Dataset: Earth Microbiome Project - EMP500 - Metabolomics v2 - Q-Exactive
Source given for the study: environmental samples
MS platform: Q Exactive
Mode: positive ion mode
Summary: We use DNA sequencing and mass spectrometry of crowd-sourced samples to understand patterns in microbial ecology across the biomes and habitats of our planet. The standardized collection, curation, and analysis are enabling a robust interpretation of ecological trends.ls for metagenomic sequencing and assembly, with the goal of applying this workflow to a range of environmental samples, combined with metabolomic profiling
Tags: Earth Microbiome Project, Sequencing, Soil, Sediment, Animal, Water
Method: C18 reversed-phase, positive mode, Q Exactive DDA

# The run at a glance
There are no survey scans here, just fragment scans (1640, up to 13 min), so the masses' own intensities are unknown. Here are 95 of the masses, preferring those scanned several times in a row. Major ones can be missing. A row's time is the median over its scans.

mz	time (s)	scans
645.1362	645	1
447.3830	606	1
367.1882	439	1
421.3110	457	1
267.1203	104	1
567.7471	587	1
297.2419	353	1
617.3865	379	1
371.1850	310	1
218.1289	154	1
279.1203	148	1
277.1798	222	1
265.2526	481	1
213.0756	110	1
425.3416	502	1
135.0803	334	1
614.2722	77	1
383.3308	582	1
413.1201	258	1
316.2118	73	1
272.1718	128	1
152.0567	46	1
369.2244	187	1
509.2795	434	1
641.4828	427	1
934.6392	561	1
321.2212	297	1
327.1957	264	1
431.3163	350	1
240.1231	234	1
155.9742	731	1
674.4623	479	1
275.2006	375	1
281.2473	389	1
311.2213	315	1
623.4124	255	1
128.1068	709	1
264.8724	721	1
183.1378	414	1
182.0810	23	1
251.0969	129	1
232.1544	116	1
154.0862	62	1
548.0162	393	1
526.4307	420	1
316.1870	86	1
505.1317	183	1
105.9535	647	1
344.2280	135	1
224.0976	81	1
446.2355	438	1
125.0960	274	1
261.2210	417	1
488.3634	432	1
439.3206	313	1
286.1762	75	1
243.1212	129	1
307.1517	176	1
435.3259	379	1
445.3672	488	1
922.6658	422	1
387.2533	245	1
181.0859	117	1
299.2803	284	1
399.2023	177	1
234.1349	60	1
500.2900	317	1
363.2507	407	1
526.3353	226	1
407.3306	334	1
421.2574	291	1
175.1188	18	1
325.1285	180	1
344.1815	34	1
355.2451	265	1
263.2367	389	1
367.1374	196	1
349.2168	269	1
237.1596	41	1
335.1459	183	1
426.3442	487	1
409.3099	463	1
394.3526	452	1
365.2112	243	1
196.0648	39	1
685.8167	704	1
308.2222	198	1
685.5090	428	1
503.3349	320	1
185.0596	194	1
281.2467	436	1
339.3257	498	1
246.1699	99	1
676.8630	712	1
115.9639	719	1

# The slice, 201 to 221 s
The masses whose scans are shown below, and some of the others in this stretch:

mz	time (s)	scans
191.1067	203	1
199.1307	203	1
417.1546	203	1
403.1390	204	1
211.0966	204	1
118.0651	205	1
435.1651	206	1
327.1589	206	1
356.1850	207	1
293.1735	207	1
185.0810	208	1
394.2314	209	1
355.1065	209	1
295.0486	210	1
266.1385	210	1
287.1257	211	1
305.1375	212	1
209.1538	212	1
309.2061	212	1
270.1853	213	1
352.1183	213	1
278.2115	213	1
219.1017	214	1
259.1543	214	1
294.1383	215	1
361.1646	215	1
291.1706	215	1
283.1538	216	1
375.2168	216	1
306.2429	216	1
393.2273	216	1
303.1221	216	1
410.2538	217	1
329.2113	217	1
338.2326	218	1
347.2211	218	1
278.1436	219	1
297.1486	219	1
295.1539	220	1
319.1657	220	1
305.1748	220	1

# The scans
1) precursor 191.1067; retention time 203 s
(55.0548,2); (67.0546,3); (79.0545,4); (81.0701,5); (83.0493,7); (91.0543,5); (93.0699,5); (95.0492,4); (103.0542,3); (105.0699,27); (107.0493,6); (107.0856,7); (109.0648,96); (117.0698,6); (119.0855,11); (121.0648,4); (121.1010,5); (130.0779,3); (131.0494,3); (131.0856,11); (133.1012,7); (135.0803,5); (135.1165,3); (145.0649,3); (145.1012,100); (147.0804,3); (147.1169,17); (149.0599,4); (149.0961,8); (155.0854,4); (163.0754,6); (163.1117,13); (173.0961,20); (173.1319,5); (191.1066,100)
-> The ion is C12H15O2+.
Peaks:
m/z 79.0545 C6H7+
m/z 81.0701 C6H9+
m/z 83.0493 C5H7O+
m/z 91.0543 C7H7+
m/z 93.0699 C7H9+ (C5H6O2 lost)
m/z 105.0699 C8H9+ (C4H6O2 lost)
m/z 107.0493 C7H7O+ (C5H8O lost)
m/z 107.0856 C8H11+ (C4H4O2 lost)
m/z 109.0648 C7H9O+ (C5H6O lost)
m/z 117.0698 C9H9+ (C3H6O2 lost)
m/z 119.0855 C9H11+ (C3H4O2 lost)
m/z 121.0648 C8H9O+ (C4H6O lost)
m/z 131.0856 C10H11+ (C2H4O2 lost)
m/z 133.1012 C10H13+ (C2H2O2 lost)
m/z 135.0803 C9H11O+ (C3H4O lost)
m/z 145.1012 C11H13+ (CH2O2 lost)
m/z 147.1169 C11H15+ (CO2 lost)
m/z 149.0961 C10H13O+ (C2H2O lost)
m/z 155.0854 C12H11+ (2 H2O lost)
m/z 163.0754 C10H11O2+ (C2H4 lost)
m/z 163.1117 C11H15O+ (CO lost)
m/z 173.0961 C12H13O+ (H2O lost)
m/z 191.1066 C12H15O2+ precursor

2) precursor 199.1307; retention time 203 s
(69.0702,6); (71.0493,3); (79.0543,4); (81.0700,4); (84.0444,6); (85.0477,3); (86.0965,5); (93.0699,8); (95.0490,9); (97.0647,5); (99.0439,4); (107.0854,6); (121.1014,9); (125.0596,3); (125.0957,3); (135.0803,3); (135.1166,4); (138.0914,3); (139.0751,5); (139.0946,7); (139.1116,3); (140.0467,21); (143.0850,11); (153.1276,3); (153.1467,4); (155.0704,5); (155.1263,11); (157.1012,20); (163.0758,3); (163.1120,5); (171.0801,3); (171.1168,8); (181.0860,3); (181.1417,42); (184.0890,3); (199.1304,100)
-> Low-mass fragments fit 138.0914 C8H12NO+, 135.1166 C10H15+, 125.0957 C8H13O+, 125.0596 C7H9O2+. Formula: undetermined. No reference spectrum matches.

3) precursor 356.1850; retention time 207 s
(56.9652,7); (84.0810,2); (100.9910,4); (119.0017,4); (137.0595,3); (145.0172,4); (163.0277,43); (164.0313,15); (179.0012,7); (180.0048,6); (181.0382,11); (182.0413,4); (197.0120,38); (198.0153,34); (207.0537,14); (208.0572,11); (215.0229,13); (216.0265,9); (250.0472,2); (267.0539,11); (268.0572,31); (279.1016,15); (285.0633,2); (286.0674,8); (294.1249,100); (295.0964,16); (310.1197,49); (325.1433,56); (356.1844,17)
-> The ion is C21H26NO4+.

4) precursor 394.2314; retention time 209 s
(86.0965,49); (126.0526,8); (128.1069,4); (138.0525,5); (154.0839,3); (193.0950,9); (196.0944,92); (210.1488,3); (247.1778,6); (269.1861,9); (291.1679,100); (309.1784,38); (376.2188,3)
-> Likely formula C18H33N3O5 ([M+Na]+, ion C18H33N3NaO5+). Class: Carboxylic acids and derivatives.
Peaks:
m/z 86.0965 C5H12N+
m/z 126.0526 C4H9NNaO2+
m/z 128.1069 C7H14NO+
m/z 138.0525 C5H9NNaO2+
m/z 193.0950 C8H14N2NaO2+
m/z 196.0944 C8H15NNaO3+
m/z 247.1778 C13H24N2NaO+
m/z 269.1861 C14H25N2O3+
m/z 291.1679 C14H24N2NaO3+
m/z 309.1784 C14H26N2NaO4+ (C4H7NO lost)

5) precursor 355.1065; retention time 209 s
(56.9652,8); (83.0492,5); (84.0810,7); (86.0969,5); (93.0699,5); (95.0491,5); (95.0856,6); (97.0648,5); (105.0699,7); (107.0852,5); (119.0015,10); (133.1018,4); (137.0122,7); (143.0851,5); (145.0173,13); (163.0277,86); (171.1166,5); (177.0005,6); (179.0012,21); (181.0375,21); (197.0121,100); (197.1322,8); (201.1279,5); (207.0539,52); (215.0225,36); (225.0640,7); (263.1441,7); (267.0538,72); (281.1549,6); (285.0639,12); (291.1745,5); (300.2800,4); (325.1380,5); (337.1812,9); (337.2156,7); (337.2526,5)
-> Likely metal adduct ion.

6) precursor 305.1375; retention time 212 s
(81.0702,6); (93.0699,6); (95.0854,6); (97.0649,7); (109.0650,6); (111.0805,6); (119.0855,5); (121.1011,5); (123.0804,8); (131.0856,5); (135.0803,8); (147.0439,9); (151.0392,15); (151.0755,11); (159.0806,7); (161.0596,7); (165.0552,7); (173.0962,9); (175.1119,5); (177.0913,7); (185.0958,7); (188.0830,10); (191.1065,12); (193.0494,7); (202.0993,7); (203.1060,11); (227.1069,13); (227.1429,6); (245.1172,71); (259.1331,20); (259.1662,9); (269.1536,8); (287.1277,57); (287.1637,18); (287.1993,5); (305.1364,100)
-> Tentative composition C17H21O5+.
Peaks:
m/z 81.0702 C6H9+
m/z 93.0699 C7H9+
m/z 95.0854 C7H11+
m/z 97.0649 C6H9O+
m/z 109.0650 C7H9O+
m/z 111.0805 C7H11O+
m/z 119.0855 C9H11+
m/z 123.0804 C8H11O+
m/z 131.0856 C10H11+
m/z 135.0803 C9H11O+
m/z 147.0439 C9H7O2+
m/z 151.0392 C8H7O3+
m/z 151.0755 C9H11O2+
m/z 159.0806 C11H11O+
m/z 161.0596 C10H9O2+
m/z 165.0552 C9H9O3+
m/z 173.0962 C12H13O+
m/z 175.1119 C12H15O+
m/z 177.0913 C11H13O2+
m/z 185.0958 C13H13O+
m/z 188.0830 C12H12O2+•
m/z 191.1065 C12H15O2+
m/z 193.0494 C10H9O4+
m/z 203.1060 C13H15O2+
m/z 227.1069 C15H15O2+ (C2H6O3 lost)
m/z 227.1429 C16H19O+ (CH2O4 lost)
m/z 245.1172 C15H17O3+ (C2H4O2 lost)
m/z 259.1331 C16H19O3+ (CH2O2 lost)
m/z 287.1277 C17H19O4+ (H2O lost)
m/z 305.1364 C17H21O5+ precursor

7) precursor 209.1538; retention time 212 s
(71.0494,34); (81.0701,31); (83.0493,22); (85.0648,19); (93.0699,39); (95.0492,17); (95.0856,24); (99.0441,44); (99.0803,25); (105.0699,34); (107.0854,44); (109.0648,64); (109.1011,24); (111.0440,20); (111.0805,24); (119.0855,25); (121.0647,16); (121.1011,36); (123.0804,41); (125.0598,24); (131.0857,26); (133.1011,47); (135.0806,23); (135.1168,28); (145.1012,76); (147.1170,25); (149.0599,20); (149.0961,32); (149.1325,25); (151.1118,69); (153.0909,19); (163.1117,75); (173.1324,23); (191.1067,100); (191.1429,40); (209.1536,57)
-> Likely formula C13H20O2 ([M+H]+, ion C13H21O2+).
Peaks:
m/z 71.0494 C4H7O+
m/z 81.0701 C6H9+
m/z 83.0493 C5H7O+
m/z 85.0648 C5H9O+
m/z 93.0699 C7H9+
m/z 95.0492 C6H7O+
m/z 95.0856 C7H11+
m/z 99.0441 C5H7O2+
m/z 99.0803 C6H11O+
m/z 105.0699 C8H9+
m/z 107.0854 C8H11+
m/z 109.0648 C7H9O+
m/z 109.1011 C8H13+
m/z 111.0440 C6H7O2+ (C7H14 lost)
m/z 111.0805 C7H11O+ (C6H10O lost)
m/z 119.0855 C9H11+ (C4H10O2 lost)
m/z 121.0647 C8H9O+ (C5H12O lost)
m/z 123.0804 C8H11O+ (C5H10O lost)
m/z 125.0598 C7H9O2+ (C6H12 lost)
m/z 131.0857 C10H11+
m/z 133.1011 C10H13+ (C3H8O2 lost)
m/z 135.0806 C9H11O+ (C4H10O lost)
m/z 135.1168 C10H15+ (C3H6O2 lost)
m/z 145.1012 C11H13+
m/z 147.1170 C11H15+ (C2H6O2 lost)
m/z 149.0961 C10H13O+ (C3H8O lost)
m/z 149.1325 C11H17+ (C2H4O2 lost)
m/z 151.1118 C10H15O+ (C3H6O lost)
m/z 153.0909 C9H13O2+ (C4H8 lost)
m/z 163.1117 C11H15O+ (C2H6O lost)
m/z 173.1324 C13H17+ (2 H2O lost)
m/z 191.1429 C13H19O+ (H2O lost)
m/z 209.1536 C13H21O2+ precursor

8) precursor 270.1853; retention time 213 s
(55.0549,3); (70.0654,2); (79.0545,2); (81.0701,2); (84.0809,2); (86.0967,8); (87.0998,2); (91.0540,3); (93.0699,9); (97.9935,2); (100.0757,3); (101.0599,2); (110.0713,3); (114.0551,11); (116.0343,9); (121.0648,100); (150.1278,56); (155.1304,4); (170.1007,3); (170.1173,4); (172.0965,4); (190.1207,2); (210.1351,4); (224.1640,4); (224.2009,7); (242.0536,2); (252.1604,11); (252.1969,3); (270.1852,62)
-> Likely formula C18H23NO ([M+H]+, ion C18H24NO+).
Peaks:
m/z 86.0967 C5H12N+
m/z 93.0699 C7H9+
m/z 121.0648 C8H9O+
m/z 150.1278 C10H16N+
m/z 270.1852 C18H24NO+ precursor
Candidates for C18H23NO [M+H]+, with the chance of each:
4-[2-(4-phenylbutylamino)ethyl]phenol, Oc1ccc(CCNCCCCc2ccccc2)cc1 0.43
not listed 0.57

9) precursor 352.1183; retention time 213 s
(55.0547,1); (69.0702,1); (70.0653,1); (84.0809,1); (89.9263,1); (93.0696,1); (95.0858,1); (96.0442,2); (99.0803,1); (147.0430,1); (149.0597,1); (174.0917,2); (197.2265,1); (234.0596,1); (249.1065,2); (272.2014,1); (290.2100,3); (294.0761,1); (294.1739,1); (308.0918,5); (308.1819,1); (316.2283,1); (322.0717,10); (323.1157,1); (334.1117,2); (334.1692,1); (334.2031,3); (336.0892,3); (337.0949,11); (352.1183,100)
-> Tentative composition C20H18NO5+.
Peaks:
m/z 55.0547 C4H7+
m/z 69.0702 C5H9+
m/z 70.0653 C4H8N+
m/z 84.0809 C5H10N+
m/z 93.0696 C7H9+
m/z 95.0858 C7H11+
m/z 96.0442 C5H6NO+
m/z 99.0803 C6H11O+
m/z 147.0430 C9H7O2+
m/z 149.0597 C9H9O2+
m/z 174.0917 C11H12NO+
m/z 294.0761 C17H12NO4+ (C3H6O lost)
m/z 308.0918 C18H14NO4+ (C2H4O lost)
m/z 322.0717 C18H12NO5+ (C2H6 lost)
m/z 337.0949 C19H15NO5+•
m/z 352.1183 C20H18NO5+ precursor

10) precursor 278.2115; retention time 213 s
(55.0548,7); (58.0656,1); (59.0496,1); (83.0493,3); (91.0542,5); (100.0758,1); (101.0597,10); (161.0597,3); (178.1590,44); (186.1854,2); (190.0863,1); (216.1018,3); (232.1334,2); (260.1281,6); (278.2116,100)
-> The ion is C17H28NO2+.
Peaks:
m/z 55.0548 C4H7+
m/z 83.0493 C5H7O+
m/z 91.0542 C7H7+
m/z 101.0597 C5H9O2+
m/z 178.1590 C12H20N+
m/z 186.1854 C11H24NO+ (C6H4O lost)
m/z 278.2116 C17H28NO2+ precursor

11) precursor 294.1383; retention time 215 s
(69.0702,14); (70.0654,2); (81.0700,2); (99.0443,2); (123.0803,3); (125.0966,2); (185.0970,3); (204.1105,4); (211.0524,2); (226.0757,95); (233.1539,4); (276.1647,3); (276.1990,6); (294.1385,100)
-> Losses from the precursor: C5H8 to 226.0757. Low-mass fragments fit 69.0702 C5H9+. Formula: undetermined. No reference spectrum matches.

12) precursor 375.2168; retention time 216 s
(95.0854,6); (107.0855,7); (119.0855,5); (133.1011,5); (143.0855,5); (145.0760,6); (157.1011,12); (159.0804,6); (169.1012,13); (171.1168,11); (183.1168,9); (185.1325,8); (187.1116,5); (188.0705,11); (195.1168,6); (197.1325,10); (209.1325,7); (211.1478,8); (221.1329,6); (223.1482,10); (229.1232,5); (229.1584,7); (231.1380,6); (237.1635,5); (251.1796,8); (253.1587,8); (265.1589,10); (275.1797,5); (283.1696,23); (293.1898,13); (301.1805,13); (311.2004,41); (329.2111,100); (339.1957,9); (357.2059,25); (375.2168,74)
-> The ion is C22H31O5+.
Peaks:
m/z 95.0854 C7H11+
m/z 107.0855 C8H11+
m/z 119.0855 C9H11+
m/z 133.1011 C10H13+
m/z 143.0855 C11H11+
m/z 157.1011 C12H13+
m/z 159.0804 C11H11O+
m/z 169.1012 C13H13+
m/z 171.1168 C13H15+
m/z 183.1168 C14H15+
m/z 185.1325 C14H17+
m/z 187.1116 C13H15O+
m/z 195.1168 C15H15+
m/z 197.1325 C15H17+
m/z 209.1325 C16H17+
m/z 211.1478 C16H19+
m/z 223.1482 C17H19+
m/z 229.1584 C16H21O+
m/z 231.1380 C15H19O2+
m/z 237.1635 C18H21+
m/z 251.1796 C19H23+
m/z 253.1587 C18H21O+
m/z 265.1589 C19H21O+
m/z 275.1797 C21H23+
m/z 283.1696 C19H23O2+ (C3H8O3 lost)
m/z 293.1898 C21H25O+
m/z 301.1805 C19H25O3+ (C3H6O2 lost)
m/z 311.2004 C21H27O2+ (CH2O2 + H2O lost)
m/z 329.2111 C21H29O3+ (CH2O2 lost)
m/z 339.1957 C22H27O3+ (2 H2O lost)
m/z 357.2059 C22H29O4+ (H2O lost)
m/z 375.2168 C22H31O5+ precursor

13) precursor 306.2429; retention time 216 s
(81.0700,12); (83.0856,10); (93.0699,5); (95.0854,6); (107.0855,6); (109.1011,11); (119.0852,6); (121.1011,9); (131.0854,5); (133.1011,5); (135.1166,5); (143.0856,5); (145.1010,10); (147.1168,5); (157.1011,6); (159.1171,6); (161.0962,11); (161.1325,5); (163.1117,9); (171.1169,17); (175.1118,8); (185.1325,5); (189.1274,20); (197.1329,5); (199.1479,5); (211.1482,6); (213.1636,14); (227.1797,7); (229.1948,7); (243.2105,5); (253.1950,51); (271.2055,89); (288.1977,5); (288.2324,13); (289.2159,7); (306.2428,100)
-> The ion is C19H32NO2+.
Peaks:
m/z 81.0700 C6H9+
m/z 83.0856 C6H11+
m/z 93.0699 C7H9+
m/z 95.0854 C7H11+
m/z 107.0855 C8H11+
m/z 109.1011 C8H13+
m/z 119.0852 C9H11+
m/z 131.0854 C10H11+
m/z 133.1011 C10H13+
m/z 135.1166 C10H15+
m/z 143.0856 C11H11+
m/z 145.1010 C11H13+
m/z 147.1168 C11H15+
m/z 157.1011 C12H13+
m/z 159.1171 C12H15+
m/z 161.0962 C11H13O+
m/z 161.1325 C12H17+
m/z 163.1117 C11H15O+
m/z 175.1118 C12H15O+
m/z 189.1274 C13H17O+
m/z 211.1482 C16H19+
m/z 213.1636 C16H21+
m/z 227.1797 C17H23+
m/z 229.1948 C17H25+ (C2H7NO2 lost)
m/z 243.2105 C18H27+ (CH5NO2 lost)
m/z 253.1950 C19H25+ (2 H2O + NH3 lost)
m/z 271.2055 C19H27O+ (H2O + NH3 lost)
m/z 288.2324 C19H30NO+ (H2O lost)
m/z 289.2159 C19H29O2+ (NH3 lost)
m/z 306.2428 C19H32NO2+ precursor
Candidates, with the chance of each:
Dehydroepiandrosterone, CC12CCC3C(CC=C4CC(O)CCC43C)C1CCC2=O as [M+NH4]+ 0.30
CC12CCC3C(C(O)CC4CC(N)CCC43C)C1CCC2=O as [M+H]+ 0.08
CC12CCC3C(CCC45OC4CCCC35C)C1CCC2=O as [M+NH4]+ 0.04
CC12CCC3C(CCC4CCC(=O)CC43C)C1CCC2=O as [M+NH4]+ 0.04
CC12CCC3C(C(=O)CC4CCCCC43C)C1CCC2=O as [M+NH4]+ 0.04
not listed 0.50

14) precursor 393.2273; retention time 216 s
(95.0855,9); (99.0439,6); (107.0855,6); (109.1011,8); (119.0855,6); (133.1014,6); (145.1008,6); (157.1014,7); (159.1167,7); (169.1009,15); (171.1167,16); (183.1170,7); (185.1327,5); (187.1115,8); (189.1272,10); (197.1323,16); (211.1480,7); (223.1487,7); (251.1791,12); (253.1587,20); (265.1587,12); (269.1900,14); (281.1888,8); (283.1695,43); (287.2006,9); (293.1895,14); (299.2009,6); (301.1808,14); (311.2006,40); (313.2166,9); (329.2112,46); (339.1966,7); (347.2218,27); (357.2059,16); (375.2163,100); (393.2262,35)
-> The ion is C22H33O6+.
Peaks:
m/z 95.0855 C7H11+
m/z 99.0439 C5H7O2+
m/z 107.0855 C8H11+
m/z 109.1011 C8H13+
m/z 119.0855 C9H11+
m/z 133.1014 C10H13+
m/z 145.1008 C11H13+
m/z 157.1014 C12H13+
m/z 159.1167 C12H15+
m/z 169.1009 C13H13+
m/z 171.1167 C13H15+
m/z 183.1170 C14H15+
m/z 185.1327 C14H17+
m/z 187.1115 C13H15O+
m/z 189.1272 C13H17O+
m/z 197.1323 C15H17+
m/z 211.1480 C16H19+
m/z 251.1791 C19H23+
m/z 265.1587 C19H21O+
m/z 269.1900 C19H25O+
m/z 281.1888 C20H25O+
m/z 283.1695 C19H23O2+
m/z 287.2006 C19H27O2+
m/z 293.1895 C21H25O+
m/z 299.2009 C20H27O2+ (C2H6O4 lost)
m/z 311.2006 C21H27O2+
m/z 313.2166 C21H29O2+ (CH4O4 lost)
m/z 329.2112 C21H29O3+ (CH2O2 + H2O lost)
m/z 347.2218 C21H31O4+ (CH2O2 lost)
m/z 357.2059 C22H29O4+ (2 H2O lost)
m/z 375.2163 C22H31O5+ (H2O lost)
m/z 393.2262 C22H33O6+ precursor

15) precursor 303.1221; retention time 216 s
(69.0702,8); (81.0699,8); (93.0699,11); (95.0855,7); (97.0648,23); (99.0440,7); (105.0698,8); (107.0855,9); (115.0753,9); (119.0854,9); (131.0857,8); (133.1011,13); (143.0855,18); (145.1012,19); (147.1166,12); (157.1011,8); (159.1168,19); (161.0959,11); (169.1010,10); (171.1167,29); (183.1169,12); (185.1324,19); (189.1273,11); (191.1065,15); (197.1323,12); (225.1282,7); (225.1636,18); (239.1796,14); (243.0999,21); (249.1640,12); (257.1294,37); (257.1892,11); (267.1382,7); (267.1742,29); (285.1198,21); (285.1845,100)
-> Tentative composition C17H19O5+. A better scan would help confirm this.

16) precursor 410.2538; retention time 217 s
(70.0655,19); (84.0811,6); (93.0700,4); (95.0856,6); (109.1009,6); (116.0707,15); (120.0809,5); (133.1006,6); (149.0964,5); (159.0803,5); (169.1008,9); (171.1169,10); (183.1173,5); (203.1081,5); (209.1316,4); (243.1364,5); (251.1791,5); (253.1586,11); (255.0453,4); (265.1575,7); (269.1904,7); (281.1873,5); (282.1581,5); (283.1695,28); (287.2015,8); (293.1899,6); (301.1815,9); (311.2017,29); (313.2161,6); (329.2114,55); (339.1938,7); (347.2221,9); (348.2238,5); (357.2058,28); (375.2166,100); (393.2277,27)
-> Likely formula C22H32O6 ([M+NH4]+, ion C22H36NO6+).
Peaks:
m/z 93.0700 C7H9+
m/z 95.0856 C7H11+
m/z 109.1009 C8H13+
m/z 133.1006 C10H13+
m/z 149.0964 C10H13O+
m/z 159.0803 C11H11O+
m/z 169.1008 C13H13+
m/z 171.1169 C13H15+
m/z 183.1173 C14H15+
m/z 209.1316 C16H17+
m/z 251.1791 C19H23+
m/z 265.1575 C19H21O+
m/z 269.1904 C19H25O+
m/z 283.1695 C19H23O2+
m/z 293.1899 C21H25O+
m/z 313.2161 C21H29O2+
m/z 329.2114 C21H29O3+
m/z 347.2221 C21H31O4+ (CH5NO2 lost)
m/z 357.2058 C22H29O4+ (2 H2O + NH3 lost)
m/z 375.2166 C22H31O5+ (H2O + NH3 lost)
m/z 393.2277 C22H33O6+ (NH3 lost)
Candidates for C22H32O6 [M+NH4]+, with the chance of each:
CC1C(=O)OC2CC3C4CC(=O)C5(O)CC(O)C(O)CC5(C)C4CCC3(C)C21 0.07
CC(O)(C=O)C1CCC2(O)C3=CC(=O)C4CC(O)C(O)CC4(C)C3CCC12C 0.07
Akaeolide, CCCC1C(=O)C2CCC3(C)CC(C)C(O3)C(O)C=C(C)C(=O)CC1OC2=O 0.04
not listed 0.82

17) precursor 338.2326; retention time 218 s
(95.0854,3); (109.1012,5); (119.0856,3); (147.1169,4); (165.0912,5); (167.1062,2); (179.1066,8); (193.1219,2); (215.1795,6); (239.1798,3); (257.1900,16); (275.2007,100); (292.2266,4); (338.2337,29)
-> Likely formula C19H28O4 ([M+NH4]+, ion C19H32NO4+).
Peaks:
m/z 109.1012 C8H13+
m/z 147.1169 C11H15+
m/z 165.0912 C10H13O2+
m/z 179.1066 C11H15O2+
m/z 215.1795 C16H23+
m/z 257.1900 C18H25O+
m/z 275.2007 C18H27O2+ (CH5NO2 lost)
m/z 292.2266 C18H30NO2+ (CH2O2 lost)
m/z 338.2337 C19H32NO4+ precursor
Candidates for C19H28O4 [M+NH4]+, with the chance of each:
CC12CCC3C4CCCC(C)(C(=O)O)C4CCC3(CC(=O)O1)C2 0.06
CC1(C(=O)O)CCCC2(C)C3CCC4CC3(CCC12)CC(=O)O4 0.04
not listed 0.90

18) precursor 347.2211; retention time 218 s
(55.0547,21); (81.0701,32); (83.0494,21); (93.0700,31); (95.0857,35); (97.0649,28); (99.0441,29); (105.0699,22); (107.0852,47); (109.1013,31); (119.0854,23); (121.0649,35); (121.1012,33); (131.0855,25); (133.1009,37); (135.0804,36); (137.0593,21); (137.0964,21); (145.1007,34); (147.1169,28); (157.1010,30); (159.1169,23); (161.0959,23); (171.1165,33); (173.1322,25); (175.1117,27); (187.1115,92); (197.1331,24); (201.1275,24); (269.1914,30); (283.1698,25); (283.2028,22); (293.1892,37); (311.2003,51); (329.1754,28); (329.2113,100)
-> Losses from the precursor: H2O to 329.2113, 2 H2O to 311.2003, 3 H2O to 293.1892. Low-mass fragments fit 173.1322 C13H17+, 171.1165 C13H15+, 159.1169 C12H15+, 157.1010 C12H13+, 147.1169 C11H15+, 145.1007 C11H13+, 137.0964 C9H13O+, 135.0804 C9H11O+, 133.1009 C10H13+, 131.0855 C10H11+, 121.0649 C8H9O+, 119.0854 C9H11+, 109.1013 C8H13+, 107.0852 C8H11+, 105.0699 C8H9+, 99.0441 C5H7O2+, 97.0649 C6H9O+, 95.0857 C7H11+, 93.0700 C7H9+, 83.0494 C5H7O+, 81.0701 C6H9+, 55.0547 C4H7+. Formula: undetermined. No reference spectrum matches.

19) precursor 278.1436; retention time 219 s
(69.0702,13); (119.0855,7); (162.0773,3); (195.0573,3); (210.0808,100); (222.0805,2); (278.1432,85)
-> Likely formula C13H19N5S ([M+H]+, ion C13H20N5S+).
Peaks:
m/z 69.0702 C5H9+
m/z 119.0855 C9H11+
m/z 210.0808 C8H12N5S+ (C5H8 lost)
m/z 278.1432 C13H20N5S+ precursor

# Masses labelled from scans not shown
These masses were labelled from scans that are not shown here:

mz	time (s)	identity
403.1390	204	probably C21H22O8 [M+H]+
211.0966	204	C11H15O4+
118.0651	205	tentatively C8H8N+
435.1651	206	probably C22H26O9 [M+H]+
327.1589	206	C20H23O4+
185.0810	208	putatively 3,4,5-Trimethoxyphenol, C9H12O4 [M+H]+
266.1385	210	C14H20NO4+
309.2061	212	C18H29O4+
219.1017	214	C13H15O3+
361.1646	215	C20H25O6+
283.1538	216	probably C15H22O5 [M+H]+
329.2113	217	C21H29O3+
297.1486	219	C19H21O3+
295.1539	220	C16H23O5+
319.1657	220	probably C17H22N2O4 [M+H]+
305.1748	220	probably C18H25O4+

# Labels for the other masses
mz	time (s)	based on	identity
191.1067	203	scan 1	C12H15O2+
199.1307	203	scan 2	unknown
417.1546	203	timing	probably [M+H-H2O]+ of the molecule that gives 435.1651 (C22H26O9)
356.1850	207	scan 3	probably C21H26NO4+
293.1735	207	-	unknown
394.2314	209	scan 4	probably C18H33N3O5 [M+Na]+
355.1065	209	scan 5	probably a metal adduct ion
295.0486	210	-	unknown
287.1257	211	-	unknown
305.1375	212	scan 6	tentatively C17H21O5+
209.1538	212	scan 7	probably C13H20O2 [M+H]+
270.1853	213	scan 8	probably C18H23NO [M+H]+
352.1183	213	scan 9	tentatively C20H18NO5+
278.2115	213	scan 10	C17H28NO2+
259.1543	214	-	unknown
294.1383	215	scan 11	unknown
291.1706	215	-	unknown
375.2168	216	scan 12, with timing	probably [M+H-H2O]+ of the molecule that gives 410.2538 (C22H32O6)
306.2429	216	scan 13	C19H32NO2+
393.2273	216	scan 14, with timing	probably [M+H]+ of the molecule that gives 410.2538 (C22H32O6)
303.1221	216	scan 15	tentatively C17H19O5+
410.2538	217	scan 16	probably C22H32O6 [M+NH4]+
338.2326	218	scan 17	probably C19H28O4 [M+NH4]+
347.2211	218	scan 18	unknown
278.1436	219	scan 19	probably C13H19N5S [M+H]+

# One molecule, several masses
- At 206 s, 2 masses probably come from one molecule, C22H26O9: 435.1651 [M+H]+ and 417.1546 [M+H-H2O]+.
- At 217 s, 3 masses probably come from one molecule, C22H32O6: 410.2538 [M+NH4]+, 393.2273 [M+H]+ and 375.2168 [M+H-H2O]+.